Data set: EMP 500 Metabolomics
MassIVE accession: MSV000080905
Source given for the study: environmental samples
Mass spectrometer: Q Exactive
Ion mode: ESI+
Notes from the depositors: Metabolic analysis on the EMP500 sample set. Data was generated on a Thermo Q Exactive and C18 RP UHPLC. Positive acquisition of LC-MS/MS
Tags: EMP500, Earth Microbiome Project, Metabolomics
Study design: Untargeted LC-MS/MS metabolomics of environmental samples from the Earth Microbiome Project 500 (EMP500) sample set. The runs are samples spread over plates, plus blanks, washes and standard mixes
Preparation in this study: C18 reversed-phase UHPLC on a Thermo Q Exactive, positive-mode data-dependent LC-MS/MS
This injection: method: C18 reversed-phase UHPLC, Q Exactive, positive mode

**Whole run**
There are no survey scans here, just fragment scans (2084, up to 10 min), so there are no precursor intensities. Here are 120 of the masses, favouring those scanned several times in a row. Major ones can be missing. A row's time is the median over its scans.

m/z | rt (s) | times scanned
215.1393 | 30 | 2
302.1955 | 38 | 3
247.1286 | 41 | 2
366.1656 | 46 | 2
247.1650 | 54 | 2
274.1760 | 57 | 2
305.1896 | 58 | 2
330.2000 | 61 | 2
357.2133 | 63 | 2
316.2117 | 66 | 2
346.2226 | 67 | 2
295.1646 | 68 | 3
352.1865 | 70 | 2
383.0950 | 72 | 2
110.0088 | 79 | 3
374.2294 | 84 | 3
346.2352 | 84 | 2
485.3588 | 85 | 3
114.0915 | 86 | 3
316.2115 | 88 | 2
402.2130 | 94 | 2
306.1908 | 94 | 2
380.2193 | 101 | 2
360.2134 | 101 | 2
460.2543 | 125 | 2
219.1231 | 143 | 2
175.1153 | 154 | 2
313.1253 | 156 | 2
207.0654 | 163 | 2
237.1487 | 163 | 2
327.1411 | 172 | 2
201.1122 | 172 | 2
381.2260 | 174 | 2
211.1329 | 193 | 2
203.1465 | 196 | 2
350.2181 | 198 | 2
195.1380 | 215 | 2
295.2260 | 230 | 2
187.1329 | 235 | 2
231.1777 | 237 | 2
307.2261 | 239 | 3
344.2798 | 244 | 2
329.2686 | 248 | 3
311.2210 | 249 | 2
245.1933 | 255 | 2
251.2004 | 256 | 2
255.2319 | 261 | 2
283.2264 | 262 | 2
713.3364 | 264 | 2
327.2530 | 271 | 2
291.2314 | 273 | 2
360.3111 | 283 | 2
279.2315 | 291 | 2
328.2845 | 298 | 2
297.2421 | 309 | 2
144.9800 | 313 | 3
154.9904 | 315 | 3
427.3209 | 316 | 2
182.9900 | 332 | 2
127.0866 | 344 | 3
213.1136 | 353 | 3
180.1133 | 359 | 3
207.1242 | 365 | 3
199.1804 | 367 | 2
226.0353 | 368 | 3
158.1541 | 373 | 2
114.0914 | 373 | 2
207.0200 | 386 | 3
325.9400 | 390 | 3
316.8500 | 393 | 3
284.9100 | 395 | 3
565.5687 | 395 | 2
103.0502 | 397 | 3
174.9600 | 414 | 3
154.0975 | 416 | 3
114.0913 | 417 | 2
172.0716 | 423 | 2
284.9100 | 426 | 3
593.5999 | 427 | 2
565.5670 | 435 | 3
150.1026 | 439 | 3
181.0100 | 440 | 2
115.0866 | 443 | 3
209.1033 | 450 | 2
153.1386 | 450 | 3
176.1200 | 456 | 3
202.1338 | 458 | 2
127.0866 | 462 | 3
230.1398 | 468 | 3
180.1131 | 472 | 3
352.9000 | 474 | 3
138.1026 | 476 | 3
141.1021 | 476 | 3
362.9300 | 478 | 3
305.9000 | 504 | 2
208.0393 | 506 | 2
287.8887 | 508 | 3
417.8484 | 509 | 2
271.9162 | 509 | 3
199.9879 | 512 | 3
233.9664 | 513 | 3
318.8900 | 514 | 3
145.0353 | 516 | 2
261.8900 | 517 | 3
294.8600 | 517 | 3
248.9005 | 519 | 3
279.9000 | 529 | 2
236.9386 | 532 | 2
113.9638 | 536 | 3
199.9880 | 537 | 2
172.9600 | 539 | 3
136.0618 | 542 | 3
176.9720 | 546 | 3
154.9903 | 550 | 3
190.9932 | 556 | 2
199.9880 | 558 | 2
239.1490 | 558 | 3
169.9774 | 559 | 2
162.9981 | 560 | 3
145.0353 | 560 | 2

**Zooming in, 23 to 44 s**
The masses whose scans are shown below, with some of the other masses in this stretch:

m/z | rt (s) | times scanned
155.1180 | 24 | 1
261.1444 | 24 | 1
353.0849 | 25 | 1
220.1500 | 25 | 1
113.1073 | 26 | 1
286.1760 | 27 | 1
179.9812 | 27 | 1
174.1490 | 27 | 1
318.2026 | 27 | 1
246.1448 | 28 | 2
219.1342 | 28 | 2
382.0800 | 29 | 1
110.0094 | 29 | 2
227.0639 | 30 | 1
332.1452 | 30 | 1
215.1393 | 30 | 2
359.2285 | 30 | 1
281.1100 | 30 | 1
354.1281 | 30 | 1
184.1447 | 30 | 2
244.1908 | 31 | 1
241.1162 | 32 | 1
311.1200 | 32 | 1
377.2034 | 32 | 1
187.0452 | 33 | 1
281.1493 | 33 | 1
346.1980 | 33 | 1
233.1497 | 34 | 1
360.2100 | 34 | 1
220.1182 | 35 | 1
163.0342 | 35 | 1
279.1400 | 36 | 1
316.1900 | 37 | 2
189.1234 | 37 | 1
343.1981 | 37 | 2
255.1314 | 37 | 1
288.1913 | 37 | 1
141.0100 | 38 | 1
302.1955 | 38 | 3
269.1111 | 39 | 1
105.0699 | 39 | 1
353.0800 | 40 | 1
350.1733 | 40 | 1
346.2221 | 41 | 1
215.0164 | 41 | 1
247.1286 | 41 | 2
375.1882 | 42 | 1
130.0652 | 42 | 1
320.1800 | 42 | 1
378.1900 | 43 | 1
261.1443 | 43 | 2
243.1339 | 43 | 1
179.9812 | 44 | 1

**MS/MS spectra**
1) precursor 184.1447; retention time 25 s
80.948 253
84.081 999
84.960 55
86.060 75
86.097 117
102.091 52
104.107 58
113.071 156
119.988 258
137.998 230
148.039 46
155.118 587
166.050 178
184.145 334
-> Likely formula C9H17N3O ([M+H]+, ion C9H18N3O+). Estimated probability 0.70.
Peaks:
  m/z 84.081 C5H10N+
  m/z 86.060 C4H8NO+ loss of C5H10N2
  m/z 86.097 C5H12N+ loss of C4H6N2O
  m/z 102.091 C5H12NO+ loss of C4H6N2
  m/z 104.107 C5H14NO+ loss of C4H4N2
  m/z 113.071 C5H9N2O+ loss of C4H9N
  m/z 155.118 C8H15N2O+ loss of CH3N
  m/z 184.145 precursor

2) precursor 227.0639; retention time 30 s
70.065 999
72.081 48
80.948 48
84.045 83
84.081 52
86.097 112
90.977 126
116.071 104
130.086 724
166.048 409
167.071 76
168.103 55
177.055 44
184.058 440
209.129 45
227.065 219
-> Tentative composition C7H12N2NaO5+. Estimated probability 0.57.
Peaks:
  m/z 70.065 C4H8N+
  m/z 72.081 C4H10N+
  m/z 84.045 C4H6NO+
  m/z 84.081 C5H10N+
  m/z 86.097 C5H12N+
  m/z 116.071 C5H10NO2+
  m/z 130.086 C6H12NO2+ loss of CNNaO3
  m/z 166.048 C6H9NNaO3+ loss of CH3NO2
  m/z 184.058 C6H11NNaO4+ loss of HNCO
  m/z 227.065 precursor

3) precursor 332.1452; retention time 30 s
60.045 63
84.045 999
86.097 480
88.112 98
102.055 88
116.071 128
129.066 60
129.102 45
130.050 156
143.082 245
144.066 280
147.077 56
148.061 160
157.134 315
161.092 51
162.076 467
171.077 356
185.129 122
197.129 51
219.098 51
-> Likely formula C13H21N3O7 ([M+H]+, ion C13H22N3O7+). Estimated probability 1.00. Likely class: Carboxylic acids and derivatives.
Peaks:
  m/z 60.045 C2H6NO+
  m/z 84.045 C4H6NO+
  m/z 86.097 C5H12N+
  m/z 88.112 C5H14N+
  m/z 102.055 C4H8NO2+
  m/z 116.071 C5H10NO2+
  m/z 129.066 C5H9N2O2+
  m/z 129.102 C6H13N2O+
  m/z 130.050 C5H8NO3+
  m/z 143.082 C6H11N2O2+
  m/z 144.066 C6H10NO3+
  m/z 147.077 C5H11N2O3+
  m/z 148.061 C5H10NO4+
  m/z 157.134 C8H17N2O+
  m/z 161.092 C6H13N2O3+
  m/z 162.076 C6H12NO4+
  m/z 171.077 C7H11N2O3+
  m/z 185.129 C9H17N2O2+
  m/z 197.129 C10H17N2O2+
  m/z 219.098 C8H15N2O5+

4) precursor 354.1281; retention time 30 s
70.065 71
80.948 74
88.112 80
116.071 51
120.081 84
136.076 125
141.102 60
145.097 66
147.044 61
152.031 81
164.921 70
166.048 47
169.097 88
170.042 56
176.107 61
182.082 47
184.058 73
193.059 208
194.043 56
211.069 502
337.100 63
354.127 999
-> Comes out with scan 3, and together they fit one molecule, C13H21N3O7, as [M+H]+ there and [M+Na]+ here. So this ion is probably C13H21N3NaO7+.
Peaks:
  m/z 70.065 C4H8N+
  m/z 88.112 C5H14N+
  m/z 116.071 C5H10NO2+
  m/z 120.081 C8H10N+
  m/z 136.076 C8H10NO+
  m/z 141.102 C7H13N2O+
  m/z 145.097 C6H13N2O2+
  m/z 147.044 C9H7O2+
  m/z 166.048 C6H9NNaO3+
  m/z 169.097 C8H13N2O2+
  m/z 170.042 C5H9NNaO4+
  m/z 176.107 C11H14NO+
  m/z 182.082 C9H12NO3+
  m/z 184.058 C6H11NNaO4+
  m/z 193.059 C7H10N2NaO3+
  m/z 194.043 C7H9NNaO4+
  m/z 211.069 C7H12N2NaO4+
  m/z 337.100 C13H18N2NaO7+ loss of NH3
  m/z 354.127 precursor

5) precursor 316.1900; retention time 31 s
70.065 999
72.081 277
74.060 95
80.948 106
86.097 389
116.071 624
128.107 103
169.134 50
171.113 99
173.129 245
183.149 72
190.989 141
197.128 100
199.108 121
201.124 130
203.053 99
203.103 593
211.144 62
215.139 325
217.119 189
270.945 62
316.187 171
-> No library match. No formula scored well. Low-mass fragments fit 116.071 C5H10NO2+, 86.097 C5H12N+, 74.060 C3H8NO+, 72.081 C4H10N+, 70.065 C4H8N+. Commonly read as 86.097 (leucine or isoleucine immonium), 70.065 (proline immonium), though other structures fit.

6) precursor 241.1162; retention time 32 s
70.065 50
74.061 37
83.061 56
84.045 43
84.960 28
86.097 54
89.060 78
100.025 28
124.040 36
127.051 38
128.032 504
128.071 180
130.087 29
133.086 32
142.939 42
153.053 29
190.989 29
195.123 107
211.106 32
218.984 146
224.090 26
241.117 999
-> Likely formula C9H18N2O4 ([M+Na]+, ion C9H18N2NaO4+). Estimated probability 0.97. Likely class: Carboxylic acids and derivatives.
Peaks:
  m/z 70.065 C4H8N+
  m/z 74.061 C3H8NO+
  m/z 83.061 C4H7N2+
  m/z 84.045 C4H6NO+
  m/z 86.097 C5H12N+
  m/z 89.060 C4H9O2+
  m/z 124.040 C6H6NO2+
  m/z 128.032 C3H7NNaO3+
  m/z 128.071 C6H10NO2+
  m/z 130.087 C6H12NO2+
  m/z 133.086 C6H13O3+
  m/z 153.053 C6H10NaO3+ loss of C3H8N2O
  m/z 211.106 C8H16N2NaO3+ loss of CH2O
  m/z 224.090 C9H15NNaO4+ loss of NH3
  m/z 241.117 precursor

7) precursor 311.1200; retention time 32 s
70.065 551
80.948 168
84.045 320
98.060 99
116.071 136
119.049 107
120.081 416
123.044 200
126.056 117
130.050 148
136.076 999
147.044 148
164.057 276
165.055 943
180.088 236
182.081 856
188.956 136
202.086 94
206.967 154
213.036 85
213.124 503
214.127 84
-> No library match. No formula scored well. Low-mass fragments fit 130.050 C5H8NO3+, 126.056 C6H8NO2+, 120.081 C8H10N+, 116.071 C5H10NO2+, 84.045 C4H6NO+, 70.065 C4H8N+. Commonly read as 120.081 (phenylalanine immonium), 84.045 (glutamate or glutamine fragment), 70.065 (proline immonium), though other structures fit.

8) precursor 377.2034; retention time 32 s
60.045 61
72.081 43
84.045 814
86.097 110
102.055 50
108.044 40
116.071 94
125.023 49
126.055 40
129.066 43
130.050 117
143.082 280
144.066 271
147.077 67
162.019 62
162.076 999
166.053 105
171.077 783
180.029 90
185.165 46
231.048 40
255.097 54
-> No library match. Candidate ion formulas, none certain: C15H29N4O7+ 0.09. Low-mass fragments fit 144.066 C6H10NO3+, 130.050 C5H8NO3+, 116.071 C5H10NO2+, 102.055 C4H8NO2+, 86.097 C5H12N+, 84.045 C4H6NO+, 60.045 C2H6NO+. Commonly read as 84.045 (glutamate or glutamine fragment), though other structures fit.

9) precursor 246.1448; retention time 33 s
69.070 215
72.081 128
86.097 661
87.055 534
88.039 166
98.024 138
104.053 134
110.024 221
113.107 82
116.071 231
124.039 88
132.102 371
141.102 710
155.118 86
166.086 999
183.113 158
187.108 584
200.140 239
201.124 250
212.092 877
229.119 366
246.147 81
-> Likely formula C10H19N3O4 ([M+H]+, ion C10H20N3O4+). Estimated probability 0.97. Likely class: Carboxylic acids and derivatives.
Peaks:
  m/z 69.070 C5H9+
  m/z 72.081 C4H10N+
  m/z 86.097 C5H12N+
  m/z 87.055 C3H7N2O+
  m/z 88.039 C3H6NO2+
  m/z 98.024 C4H4NO2+
  m/z 110.024 C5H4NO2+
  m/z 113.107 C6H13N2+
  m/z 116.071 C5H10NO2+
  m/z 124.039 C6H6NO2+
  m/z 132.102 C6H14NO2+
  m/z 141.102 C7H13N2O+
  m/z 155.118 C8H15N2O+ loss of C2H5NO3
  m/z 166.086 C9H12NO2+
  m/z 183.113 C9H15N2O2+ loss of CH5NO2
  m/z 187.108 C8H15N2O3+ loss of C2H5NO
  m/z 200.140 C9H18N3O2+ loss of CH2O2
  m/z 201.124 C9H17N2O3+ loss of CH3NO
  m/z 229.119 C10H17N2O4+ loss of NH3
  m/z 246.147 precursor
Candidates for C10H19N3O4 [M+H]+, with the chance of each:
  Asparaginyl-Isoleucine, CCC(C)C(NC(=O)C(N)CC(N)=O)C(=O)O (0.18)
  Asn-Leu, CC(C)CC(NC(=O)C(N)CC(N)=O)C(=O)O (0.04)
  none of these (0.78)

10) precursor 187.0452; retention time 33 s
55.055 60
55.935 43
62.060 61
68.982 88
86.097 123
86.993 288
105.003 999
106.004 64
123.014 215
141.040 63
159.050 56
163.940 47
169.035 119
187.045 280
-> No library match. No formula scored well. Losses from the precursor: H2O to 169.035.

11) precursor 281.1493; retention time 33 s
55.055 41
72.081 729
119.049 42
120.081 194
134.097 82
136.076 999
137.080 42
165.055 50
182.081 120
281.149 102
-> [M+H]+ of C14H20N2O4; a weak lead is Val-Tyr, CC(C)C(N)C(=O)NC(Cc1ccc(O)cc1)C(=O)O or something close to it. Estimated probability 0.68. Likely class: Carboxylic acids and derivatives.
Peaks:
  m/z 55.055 C4H7+
  m/z 72.081 C4H10N+
  m/z 119.049 C8H7O+
  m/z 120.081 C8H10N+
  m/z 134.097 C9H12N+
  m/z 136.076 C8H10NO+
  m/z 165.055 C9H9O3+
  m/z 182.081 C9H12NO3+ loss of C5H9NO
  m/z 281.149 precursor
Candidates for C14H20N2O4 [M+H]+, with the chance of each:
  Val-Tyr, CC(C)C(N)C(=O)NC(Cc1ccc(O)cc1)C(=O)O (0.22)
  Tyrosyl-Valine, CC(C)C(NC(=O)C(N)Cc1ccc(O)cc1)C(=O)O (0.05)
  none of these (0.73)

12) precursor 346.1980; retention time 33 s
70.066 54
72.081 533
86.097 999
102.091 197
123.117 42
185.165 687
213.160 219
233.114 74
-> [M+H]+ of C15H27N3O6; a weak lead is Leu-Asp-Val, CC(C)CC(N)C(=O)NC(CC(=O)O)C(=O)NC(C(=O)O)C(C)C or something close to it. Estimated probability 0.51. Likely class: Polypeptides.
Peaks:
  m/z 70.066 C4H8N+
  m/z 72.081 C4H10N+
  m/z 86.097 C5H12N+
  m/z 102.091 C5H12NO+
  m/z 123.117 C9H15+
  m/z 185.165 C10H21N2O+
  m/z 213.160 C11H21N2O2+
  m/z 233.114 C9H17N2O5+

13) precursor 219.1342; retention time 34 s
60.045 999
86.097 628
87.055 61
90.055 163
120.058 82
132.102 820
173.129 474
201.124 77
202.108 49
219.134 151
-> Elutes with scan 6, and together they fit one molecule, C9H18N2O4, as [M+Na]+ there and [M+H]+ here. Putatively Serylleucine (C9H18N2O4, [M+H]+): CC(C)CC(NC(=O)C(N)CO)C(=O)O Stereochemistry is not determined. Class: Organic acids and derivatives / Carboxylic acids and derivatives.
Peaks:
  m/z 60.045 C2H6NO+
  m/z 86.097 C5H12N+
  m/z 87.055 C3H7N2O+
  m/z 90.055 C3H8NO2+
  m/z 132.102 C6H14NO2+ loss of C3H5NO2
  m/z 173.129 C8H17N2O2+ loss of CH2O2
  m/z 201.124 C9H17N2O3+ loss of H2O
  m/z 202.108 C9H16NO4+ loss of NH3
  m/z 219.134 precursor

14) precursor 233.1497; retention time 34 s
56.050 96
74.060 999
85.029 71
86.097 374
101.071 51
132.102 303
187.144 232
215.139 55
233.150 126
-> Likely formula C10H20N2O4 ([M+H]+, ion C10H21N2O4+). Estimated probability 0.99. Likely class: Carboxylic acids and derivatives.
Peaks:
  m/z 56.050 C3H6N+
  m/z 74.060 C3H8NO+
  m/z 85.029 C4H5O2+
  m/z 86.097 C5H12N+
  m/z 101.071 C4H9N2O+
  m/z 132.102 C6H14NO2+
  m/z 187.144 C9H19N2O2+ loss of CH2O2
  m/z 215.139 C10H19N2O3+ loss of H2O
  m/z 233.150 precursor

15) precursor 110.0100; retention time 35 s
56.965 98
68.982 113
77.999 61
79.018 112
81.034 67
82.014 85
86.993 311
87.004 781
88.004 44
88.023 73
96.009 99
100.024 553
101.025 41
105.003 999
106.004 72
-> Reads as magnesium adduct ion (MgC3H4NO2+). Estimated probability 0.94.

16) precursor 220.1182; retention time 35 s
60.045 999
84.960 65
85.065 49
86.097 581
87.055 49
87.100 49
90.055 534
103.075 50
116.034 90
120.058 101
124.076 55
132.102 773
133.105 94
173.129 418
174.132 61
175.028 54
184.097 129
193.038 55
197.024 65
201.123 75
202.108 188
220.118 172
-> Likely pantothenic acid, CC(C)(CO)C(O)C(=O)NCCC(=O)O (C9H17NO5, [M+H]+). Estimated probability 0.81.
Peaks:
  m/z 60.045 C2H6NO+
  m/z 85.065 C5H9O+
  m/z 86.097 C5H12N+
  m/z 90.055 C3H8NO2+
  m/z 103.075 C5H11O2+ (*C(O)C(C)(C)CO)
  m/z 116.034 C4H6NO3+ (*C(=O)NCCC(=O)O)
  m/z 120.058 C8H8O+•
  m/z 124.076 C7H10NO+
  m/z 132.102 C6H14NO2+ loss of C3H4O3
  m/z 184.097 C9H14NO3+ loss of 2 H2O
  m/z 202.108 C9H16NO4+ loss of H2O
  m/z 220.118 precursor
Candidates for C9H17NO5 [M+H]+, with the chance of each:
  pantothenic acid, CC(C)(CO)C(O)C(=O)NCCC(=O)O (0.81)
  none of these (0.19)

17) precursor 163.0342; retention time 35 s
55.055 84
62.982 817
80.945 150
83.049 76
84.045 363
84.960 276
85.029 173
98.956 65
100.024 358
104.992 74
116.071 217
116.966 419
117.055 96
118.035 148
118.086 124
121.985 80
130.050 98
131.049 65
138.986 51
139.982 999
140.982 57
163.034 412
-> Reads as inorganic or metal-containing ion. A better scan would help confirm this. Estimated probability 0.76.

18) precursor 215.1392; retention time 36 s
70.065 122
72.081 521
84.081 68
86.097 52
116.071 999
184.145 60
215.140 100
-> Putatively Valylproline (C10H18N2O3, [M+H]+): CC(C)C(N)C(=O)N1CCCC1C(=O)O. Belongs to Organic acids and derivatives > Carboxylic acids and derivatives.
Peaks:
  m/z 70.065 C4H8N+ pyrrolinium (proline/pyrrolidine immonium)
  m/z 72.081 C4H10N+ valine immonium
  m/z 84.081 C5H10N+
  m/z 86.097 C5H12N+
  m/z 116.071 C5H10NO2+ (*N1CCCC1C(=O)O)
  m/z 215.140 precursor

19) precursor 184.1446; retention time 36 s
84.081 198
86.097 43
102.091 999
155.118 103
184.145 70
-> Likely formula C9H17N3O ([M+H]+, ion C9H18N3O+). Estimated probability 0.77.
Peaks:
  m/z 84.081 C5H10N+
  m/z 86.097 C5H12N+ loss of C4H6N2O
  m/z 102.091 C5H12NO+ loss of C4H6N2
  m/z 155.118 C8H15N2O+ loss of CH3N
  m/z 184.145 precursor

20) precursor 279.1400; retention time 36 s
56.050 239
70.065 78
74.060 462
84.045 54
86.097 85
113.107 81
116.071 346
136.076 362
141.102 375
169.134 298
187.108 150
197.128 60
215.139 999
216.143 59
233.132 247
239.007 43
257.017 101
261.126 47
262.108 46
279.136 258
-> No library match. No formula scored well. Low-mass fragments fit 74.060 C3H8NO+, 70.065 C4H8N+, 56.050 C3H6N+.

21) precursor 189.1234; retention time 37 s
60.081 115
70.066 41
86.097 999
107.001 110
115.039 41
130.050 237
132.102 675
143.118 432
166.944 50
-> Level 3: related to the [M+H]+ ion of Gly-Val, CC(C)C(NC(=O)CN)C(=O)O, with +CH2 (+14.0157 Da). So [M+H]+ of C8H16N2O3. Reads as one more CH2 (methylated form or homolog). The formula is firmer than the structure.
Peaks:
  m/z 70.066 C4H8N+
  m/z 86.097 C5H12N+
  m/z 132.102 C6H14NO2+ loss of C2H3NO
  m/z 143.118 C7H15N2O+ loss of CH2O2

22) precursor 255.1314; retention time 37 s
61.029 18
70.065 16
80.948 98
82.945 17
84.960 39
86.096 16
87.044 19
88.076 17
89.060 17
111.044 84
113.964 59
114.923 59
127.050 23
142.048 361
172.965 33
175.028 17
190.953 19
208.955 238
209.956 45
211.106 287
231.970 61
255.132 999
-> Comes out with scan 14, and the two masses fit one molecule, C10H20N2O4, as [M+H]+ there and [M+Na]+ here. That would make the ion C10H20N2NaO4+.
Peaks:
  m/z 61.029 C2H5O2+
  m/z 70.065 C4H8N+
  m/z 86.096 C5H12N+
  m/z 87.044 C4H7O2+
  m/z 88.076 C4H10NO+
  m/z 89.060 C4H9O2+
  m/z 111.044 C6H7O2+
  m/z 127.050 C5H7N2O2+
  m/z 142.048 C4H9NNaO3+
  m/z 211.106 C8H16N2NaO3+ loss of C2H4O
  m/z 255.132 precursor

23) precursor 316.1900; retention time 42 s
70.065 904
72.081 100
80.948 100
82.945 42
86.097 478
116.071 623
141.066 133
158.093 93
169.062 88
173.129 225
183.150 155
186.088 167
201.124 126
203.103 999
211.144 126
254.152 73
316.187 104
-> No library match. No formula scored well. Low-mass fragments fit 116.071 C5H10NO2+, 86.097 C5H12N+, 72.081 C4H10N+, 70.065 C4H8N+. Commonly read as 86.097 (leucine or isoleucine immonium), 70.065 (proline immonium), though other structures fit.

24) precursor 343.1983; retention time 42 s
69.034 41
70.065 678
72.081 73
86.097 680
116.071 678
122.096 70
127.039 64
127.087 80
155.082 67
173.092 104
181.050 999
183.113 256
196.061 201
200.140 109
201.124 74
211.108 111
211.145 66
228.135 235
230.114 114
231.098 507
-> Likely formula C15H26N4O5 ([M+H]+, ion C15H27N4O5+). Estimated probability 0.93.
Peaks:
  m/z 69.034 C4H5O+
  m/z 70.065 C4H8N+
  m/z 72.081 C4H10N+
  m/z 86.097 C5H12N+
  m/z 116.071 C5H10NO2+
  m/z 122.096 C8H12N+
  m/z 127.039 C6H7O3+
  m/z 127.087 C6H11N2O+
  m/z 155.082 C7H11N2O2+
  m/z 173.092 C7H13N2O3+
  m/z 181.050 C9H9O4+
  m/z 183.113 C9H15N2O2+
  m/z 196.061 C9H10NO4+
  m/z 200.140 C9H18N3O2+
  m/z 201.124 C9H17N2O3+
  m/z 211.108 C10H15N2O3+
  m/z 211.145 C11H19N2O2+
  m/z 228.135 C10H18N3O3+
  m/z 230.114 C9H16N3O4+
  m/z 231.098 C9H15N2O5+
Candidates for C15H26N4O5 [M+H]+, with the chance of each:
  Leu-Asn-Pro, CC(C)CC(N)C(=O)NC(CC(N)=O)C(=O)N1CCCC1C(=O)O (0.48)
  Ile-Asn-Pro, CCC(C)C(N)C(=O)NC(CC(N)=O)C(=O)N1CCCC1C(=O)O (0.03)
  none of these (0.49)

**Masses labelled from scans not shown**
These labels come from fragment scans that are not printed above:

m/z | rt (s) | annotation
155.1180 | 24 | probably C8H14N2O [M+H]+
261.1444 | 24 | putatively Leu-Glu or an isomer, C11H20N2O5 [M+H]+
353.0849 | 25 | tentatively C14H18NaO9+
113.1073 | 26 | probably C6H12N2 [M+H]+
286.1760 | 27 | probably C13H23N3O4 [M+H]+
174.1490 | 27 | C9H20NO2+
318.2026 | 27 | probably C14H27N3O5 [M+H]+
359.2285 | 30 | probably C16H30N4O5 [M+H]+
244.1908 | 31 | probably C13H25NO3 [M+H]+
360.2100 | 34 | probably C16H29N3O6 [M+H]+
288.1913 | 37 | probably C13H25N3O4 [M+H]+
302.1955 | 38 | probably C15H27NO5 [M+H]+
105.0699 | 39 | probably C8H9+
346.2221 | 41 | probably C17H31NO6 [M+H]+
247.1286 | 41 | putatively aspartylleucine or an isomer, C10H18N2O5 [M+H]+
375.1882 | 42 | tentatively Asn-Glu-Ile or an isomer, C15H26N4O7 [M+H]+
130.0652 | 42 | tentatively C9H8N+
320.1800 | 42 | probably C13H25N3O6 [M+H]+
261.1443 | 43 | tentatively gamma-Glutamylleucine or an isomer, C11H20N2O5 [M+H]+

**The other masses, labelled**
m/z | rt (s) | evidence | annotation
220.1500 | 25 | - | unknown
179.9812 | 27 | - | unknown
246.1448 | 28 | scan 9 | probably C10H19N3O4 [M+H]+
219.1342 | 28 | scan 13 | putatively Serylleucine or an isomer, C9H18N2O4 [M+H]+
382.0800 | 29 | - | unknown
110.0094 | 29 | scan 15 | probably a magnesium adduct ion
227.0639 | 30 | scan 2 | tentatively C7H12N2NaO5+
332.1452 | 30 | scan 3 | probably C13H21N3O7 [M+H]+
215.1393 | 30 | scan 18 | putatively Valylproline, C10H18N2O3 [M+H]+
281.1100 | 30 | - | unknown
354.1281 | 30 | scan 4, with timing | probably [M+Na]+ of the molecule that gives 332.1452 (C13H21N3O7)
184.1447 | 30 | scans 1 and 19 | probably C9H17N3O [M+H]+
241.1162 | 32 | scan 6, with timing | probably [M+Na]+ of the molecule that gives 219.1342 (putatively Serylleucine or an isomer)
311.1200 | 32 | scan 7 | unknown
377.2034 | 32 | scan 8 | unknown
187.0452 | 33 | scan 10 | unknown
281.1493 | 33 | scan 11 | tentatively Val-Tyr or an isomer, C14H20N2O4 [M+H]+
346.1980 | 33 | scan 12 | tentatively Leu-Asp-Val or an isomer, C15H27N3O6 [M+H]+
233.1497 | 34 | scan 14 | probably C10H20N2O4 [M+H]+
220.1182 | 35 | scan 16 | likely pantothenic acid, C9H17NO5 [M+H]+
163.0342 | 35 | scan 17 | probably an inorganic or metal-containing ion
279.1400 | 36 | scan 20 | unknown
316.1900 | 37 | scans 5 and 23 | unknown
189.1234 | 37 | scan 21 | probably C8H16N2O3 [M+H]+
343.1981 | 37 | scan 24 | probably C15H26N4O5 [M+H]+
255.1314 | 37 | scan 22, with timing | probably [M+Na]+ of the molecule that gives 233.1497 (C10H20N2O4)
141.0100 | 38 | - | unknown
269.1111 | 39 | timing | probably [M+Na]+ of the molecule that gives 247.1286 (putatively aspartylleucine or an isomer)
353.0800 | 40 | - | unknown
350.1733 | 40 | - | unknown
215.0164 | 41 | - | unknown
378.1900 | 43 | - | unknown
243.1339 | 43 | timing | probably [M+H-H2O]+ of the molecule that gives 261.1443 (tentatively gamma-Glutamylleucine or an isomer)
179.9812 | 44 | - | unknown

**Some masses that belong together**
- At 28 s, 2 masses probably come from one molecule, putatively Serylleucine or an isomer (C9H18N2O4): 219.1342 [M+H]+ and 241.1162 [M+Na]+.
- At 30 s, 2 masses probably come from one molecule, C13H21N3O7: 332.1452 [M+H]+ and 354.1281 [M+Na]+.
- At 34 s, 2 masses probably come from one molecule, C10H20N2O4: 233.1497 [M+H]+ and 255.1314 [M+Na]+.
- At 41 s, 2 masses probably come from one molecule, putatively aspartylleucine or an isomer (C10H18N2O5): 247.1286 [M+H]+ and 269.1111 [M+Na]+.
- At 43 s, 2 masses probably come from one molecule, tentatively gamma-Glutamylleucine or an isomer (C11H20N2O5): 261.1443 [M+H]+ and 243.1339 [M+H-H2O]+.